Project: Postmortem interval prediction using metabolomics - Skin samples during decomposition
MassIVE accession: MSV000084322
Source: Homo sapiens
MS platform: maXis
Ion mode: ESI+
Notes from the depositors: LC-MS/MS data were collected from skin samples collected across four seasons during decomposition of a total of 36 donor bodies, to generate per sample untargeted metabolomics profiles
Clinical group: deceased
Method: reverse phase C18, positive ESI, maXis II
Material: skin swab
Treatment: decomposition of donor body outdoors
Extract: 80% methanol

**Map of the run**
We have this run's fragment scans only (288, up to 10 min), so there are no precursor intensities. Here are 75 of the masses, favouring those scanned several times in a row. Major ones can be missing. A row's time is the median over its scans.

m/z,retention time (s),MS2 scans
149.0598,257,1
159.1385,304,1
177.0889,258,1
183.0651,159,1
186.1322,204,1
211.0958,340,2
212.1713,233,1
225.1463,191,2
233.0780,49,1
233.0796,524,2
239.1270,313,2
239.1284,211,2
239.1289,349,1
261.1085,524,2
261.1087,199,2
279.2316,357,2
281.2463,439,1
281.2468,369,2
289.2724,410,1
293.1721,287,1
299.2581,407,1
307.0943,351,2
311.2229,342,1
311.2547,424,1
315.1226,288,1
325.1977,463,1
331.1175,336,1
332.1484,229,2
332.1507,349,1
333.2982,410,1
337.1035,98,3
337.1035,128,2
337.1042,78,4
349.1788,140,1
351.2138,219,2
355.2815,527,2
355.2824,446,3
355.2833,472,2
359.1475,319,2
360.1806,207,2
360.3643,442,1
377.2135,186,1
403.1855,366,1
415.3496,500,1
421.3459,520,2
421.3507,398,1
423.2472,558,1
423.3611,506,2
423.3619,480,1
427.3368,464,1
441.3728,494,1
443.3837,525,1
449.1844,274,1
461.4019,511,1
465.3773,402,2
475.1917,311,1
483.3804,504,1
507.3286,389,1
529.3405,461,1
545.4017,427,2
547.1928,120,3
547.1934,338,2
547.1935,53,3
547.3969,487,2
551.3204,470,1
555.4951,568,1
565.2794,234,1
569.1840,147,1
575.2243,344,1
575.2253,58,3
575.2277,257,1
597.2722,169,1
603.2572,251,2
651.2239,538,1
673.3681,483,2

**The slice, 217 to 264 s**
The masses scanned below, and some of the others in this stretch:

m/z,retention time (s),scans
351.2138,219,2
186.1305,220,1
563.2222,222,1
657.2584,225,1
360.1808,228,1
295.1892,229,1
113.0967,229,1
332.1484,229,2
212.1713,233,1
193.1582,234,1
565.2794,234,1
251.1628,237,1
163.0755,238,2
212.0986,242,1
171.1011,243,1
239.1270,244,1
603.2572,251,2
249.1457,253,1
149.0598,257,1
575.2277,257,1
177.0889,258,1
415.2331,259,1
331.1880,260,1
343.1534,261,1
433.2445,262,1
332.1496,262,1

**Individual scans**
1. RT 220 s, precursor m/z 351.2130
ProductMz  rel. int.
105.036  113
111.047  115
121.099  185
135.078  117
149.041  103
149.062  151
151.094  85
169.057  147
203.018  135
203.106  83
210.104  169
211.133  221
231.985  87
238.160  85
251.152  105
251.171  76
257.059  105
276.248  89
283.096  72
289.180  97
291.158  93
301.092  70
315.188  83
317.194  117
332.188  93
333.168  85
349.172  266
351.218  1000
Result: Tentative composition C18H32NaO5+. A better scan would help confirm this.

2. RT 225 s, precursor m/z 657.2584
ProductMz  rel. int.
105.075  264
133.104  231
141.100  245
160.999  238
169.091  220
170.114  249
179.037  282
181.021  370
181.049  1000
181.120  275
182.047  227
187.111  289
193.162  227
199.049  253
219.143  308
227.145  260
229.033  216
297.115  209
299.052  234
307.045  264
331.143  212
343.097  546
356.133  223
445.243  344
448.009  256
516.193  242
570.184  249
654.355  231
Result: Tentative composition C34H41O13+. A better scan would help confirm this.

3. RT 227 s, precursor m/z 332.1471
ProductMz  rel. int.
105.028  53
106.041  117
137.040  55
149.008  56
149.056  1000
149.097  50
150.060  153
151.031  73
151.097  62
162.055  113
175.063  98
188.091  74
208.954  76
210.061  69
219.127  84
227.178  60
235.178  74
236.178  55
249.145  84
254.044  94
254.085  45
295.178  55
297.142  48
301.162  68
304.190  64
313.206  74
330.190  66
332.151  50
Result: Composition C18H22NO5+; not identified further. A better scan would help confirm this. Much of the strong signal is not assigned to this ion.

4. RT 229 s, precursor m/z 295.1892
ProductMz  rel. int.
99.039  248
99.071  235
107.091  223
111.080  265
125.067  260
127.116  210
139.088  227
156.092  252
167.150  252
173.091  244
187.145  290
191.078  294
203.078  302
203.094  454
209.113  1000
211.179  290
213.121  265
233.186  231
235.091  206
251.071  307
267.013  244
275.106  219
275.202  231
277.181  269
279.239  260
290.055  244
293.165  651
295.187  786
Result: Tentative composition C17H27O4+. A better scan would help confirm this. Much of the strong signal is not assigned to this ion.

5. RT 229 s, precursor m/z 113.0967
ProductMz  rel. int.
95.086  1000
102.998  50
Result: Likely formula C7H12O ([M+H]+, ion C7H13O+). A better scan would help confirm this. Estimated probability 0.75.
Chance of each structure for C7H12O [M+H]+: 2-methylcyclohexanone, CC1CCCCC1=O 0.12 | something else 0.88
Fragment ions: 95.086 = C7H11+ (loss of H2O)

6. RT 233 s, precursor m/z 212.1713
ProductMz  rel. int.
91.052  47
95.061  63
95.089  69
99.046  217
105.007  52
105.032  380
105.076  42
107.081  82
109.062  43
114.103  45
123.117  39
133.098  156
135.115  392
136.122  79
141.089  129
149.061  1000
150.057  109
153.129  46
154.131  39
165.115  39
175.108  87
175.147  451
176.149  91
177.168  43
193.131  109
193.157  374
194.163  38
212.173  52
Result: Tentative composition C13H23O2+. The selected precursor is its M+1 isotope peak.

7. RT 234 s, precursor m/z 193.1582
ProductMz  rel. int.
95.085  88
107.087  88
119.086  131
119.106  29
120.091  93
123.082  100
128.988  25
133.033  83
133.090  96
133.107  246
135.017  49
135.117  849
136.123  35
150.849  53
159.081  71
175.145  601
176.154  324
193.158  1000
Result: Composition C13H21O+; not identified further. A better scan would help confirm this.

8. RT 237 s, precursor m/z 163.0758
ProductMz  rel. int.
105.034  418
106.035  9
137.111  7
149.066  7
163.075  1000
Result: Likely formula C10H10O2 ([M+H]+, ion C10H11O2+). Estimated probability 0.83.
Chance of each structure for C10H10O2 [M+H]+: Allyl benzoate, C=CCOC(=O)c1ccccc1 0.35 | Benzoylacetone, CC(=O)CC(=O)c1ccccc1 0.08 | cyclopropyl benzoate, O=C(OC1CC1)c1ccccc1 0.04 | something else 0.53
Fragment ions: 105.034 = C7H5O+ (loss of C3H6O) | 163.075 = precursor

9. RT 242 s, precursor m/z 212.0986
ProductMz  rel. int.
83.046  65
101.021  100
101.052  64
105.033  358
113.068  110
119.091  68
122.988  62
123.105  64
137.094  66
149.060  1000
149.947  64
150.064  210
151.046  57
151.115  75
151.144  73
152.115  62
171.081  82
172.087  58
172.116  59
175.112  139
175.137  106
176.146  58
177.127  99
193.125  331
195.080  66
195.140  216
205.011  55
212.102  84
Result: Likely 2-(2-Hydroxyethoxy)ethyl benzoate, O=C(OCCOCCO)c1ccccc1 (C11H14O4, [M+H]+). Estimated probability 0.72. Likely class: Benzene and substituted derivatives. The selected precursor is its M+1 isotope peak.

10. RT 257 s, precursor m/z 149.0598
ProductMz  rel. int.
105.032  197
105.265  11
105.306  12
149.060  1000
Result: Composition C9H9O2+; not identified further. A better scan would help confirm this. Estimated probability 0.96.
Chance of each structure: Cinnamic acid, O=C(O)C=Cc1ccccc1 as [M+H]+ 0.21 | Vinyl benzoate, C=COC(=O)c1ccccc1 as [M+H]+ 0.07 | 2-Hydroxyethyl benzoate, O=C(OCCO)c1ccccc1 as [M+H-H2O]+ 0.05 | 2-phenyl-1,3-dioxolan-2-ol, OC1(c2ccccc2)OCCO1 as [M+H-H2O]+ 0.03 | something else 0.64
Fragment ions: 105.032 = C7H5O+ (loss of C2H4O) | 149.060 = precursor

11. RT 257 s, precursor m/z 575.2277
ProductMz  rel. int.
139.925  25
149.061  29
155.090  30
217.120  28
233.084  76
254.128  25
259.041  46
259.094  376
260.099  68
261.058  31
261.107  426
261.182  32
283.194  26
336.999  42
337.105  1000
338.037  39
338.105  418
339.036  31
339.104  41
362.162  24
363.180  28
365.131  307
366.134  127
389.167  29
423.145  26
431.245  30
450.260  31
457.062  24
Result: Likely formula C31H36O9 ([M+Na]+, ion C31H36NaO9+). Estimated probability 0.74.
Fragment ions: 261.107 = C13H18NaO4+

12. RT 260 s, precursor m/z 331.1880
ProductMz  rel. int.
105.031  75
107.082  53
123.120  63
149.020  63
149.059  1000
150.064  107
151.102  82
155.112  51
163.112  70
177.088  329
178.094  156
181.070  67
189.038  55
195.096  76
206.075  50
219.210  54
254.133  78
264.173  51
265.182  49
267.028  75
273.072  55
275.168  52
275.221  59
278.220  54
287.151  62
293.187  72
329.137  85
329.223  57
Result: Tentative composition C20H27O4+. A better scan would help confirm this. Estimated probability 0.75.
Fragment ions: 149.059 = C9H9O2+ | 163.112 = C11H15O+ | 265.182 = C16H25O3+ (loss of C4H2O)

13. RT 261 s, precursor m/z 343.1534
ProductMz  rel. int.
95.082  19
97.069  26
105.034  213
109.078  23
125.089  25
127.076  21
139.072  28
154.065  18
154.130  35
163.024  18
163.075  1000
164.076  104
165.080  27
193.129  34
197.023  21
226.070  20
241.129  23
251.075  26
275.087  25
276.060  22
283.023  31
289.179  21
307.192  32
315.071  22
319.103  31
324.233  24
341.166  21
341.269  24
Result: Tentatively Di(propylene glycol) dibenzoate, CC(COCC(C)OC(=O)c1ccccc1)OC(=O)c1ccccc1 (C20H22O5, [M+H]+). A better scan would help confirm this. Estimated probability 0.50.
Chance of each structure for C20H22O5 [M+H]+: Di(propylene glycol) dibenzoate, CC(COCC(C)OC(=O)c1ccccc1)OC(=O)c1ccccc1 0.50 | 2-(2-benzoyloxypropoxy)propyl benzoate, CC(COC(=O)c1ccccc1)OCC(C)OC(=O)c1ccccc1 0.07 | 3-(3-benzoyloxypropoxy)propyl benzoate, O=C(OCCCOCCCOC(=O)c1ccccc1)c1ccccc1 0.06 | something else 0.37
Fragment ions: 105.034 = C7H5O+ | 163.075 = C10H11O2+

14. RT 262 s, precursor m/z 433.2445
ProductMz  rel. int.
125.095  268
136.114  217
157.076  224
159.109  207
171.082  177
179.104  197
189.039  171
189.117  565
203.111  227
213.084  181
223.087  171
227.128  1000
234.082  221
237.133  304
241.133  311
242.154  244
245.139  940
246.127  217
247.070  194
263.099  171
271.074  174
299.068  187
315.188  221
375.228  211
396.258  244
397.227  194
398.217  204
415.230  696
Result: Composition C21H37O9+; not identified further. A better scan would help confirm this. Much of the strong signal is not assigned to this ion.

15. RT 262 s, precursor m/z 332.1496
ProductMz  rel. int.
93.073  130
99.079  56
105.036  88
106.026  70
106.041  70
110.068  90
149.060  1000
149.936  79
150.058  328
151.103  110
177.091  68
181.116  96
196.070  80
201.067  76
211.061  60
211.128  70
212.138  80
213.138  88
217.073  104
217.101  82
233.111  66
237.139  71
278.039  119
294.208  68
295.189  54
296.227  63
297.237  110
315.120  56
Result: Tentative composition C18H22NO5+. Estimated probability 0.63.
Fragment ions: 99.079 = C6H11O+ | 149.060 = C9H9O2+ | 177.091 = C11H13O2+ | 211.061 = C10H11O5+ | 217.101 = C17H13+ | 315.120 = C18H19O5+ (loss of NH3)

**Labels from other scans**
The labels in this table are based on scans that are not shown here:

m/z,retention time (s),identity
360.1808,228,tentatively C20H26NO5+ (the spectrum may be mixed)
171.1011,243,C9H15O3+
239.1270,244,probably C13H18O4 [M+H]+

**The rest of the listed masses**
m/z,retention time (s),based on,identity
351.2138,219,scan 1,tentatively C18H32NaO5+
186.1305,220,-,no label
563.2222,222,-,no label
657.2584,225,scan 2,tentatively C34H41O13+
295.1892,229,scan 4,tentatively C17H27O4+ (the spectrum may be mixed)
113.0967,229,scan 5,probably C7H12O [M+H]+
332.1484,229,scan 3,probably C18H22NO5+ (the spectrum may be mixed)
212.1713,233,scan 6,perhaps an isotope peak of C13H23O2+
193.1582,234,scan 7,probably C13H21O+
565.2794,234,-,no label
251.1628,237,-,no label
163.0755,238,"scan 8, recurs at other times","probably C10H10O2 [M+H]+ (perhaps background, or a peak's tail)"
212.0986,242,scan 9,perhaps an isotope peak of C11H15O4+
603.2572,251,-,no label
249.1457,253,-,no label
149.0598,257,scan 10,probably C9H9O2+
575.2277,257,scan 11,probably C31H36O9 [M+Na]+
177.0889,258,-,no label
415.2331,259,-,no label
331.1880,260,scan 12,tentatively C20H27O4+
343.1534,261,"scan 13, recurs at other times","tentatively Di(propylene glycol) dibenzoate, C20H22O5 [M+H]+, usually a lab contaminant (perhaps background, or a peak's tail)"
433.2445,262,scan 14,probably C21H37O9+ (the spectrum may be mixed)
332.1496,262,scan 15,tentatively C18H22NO5+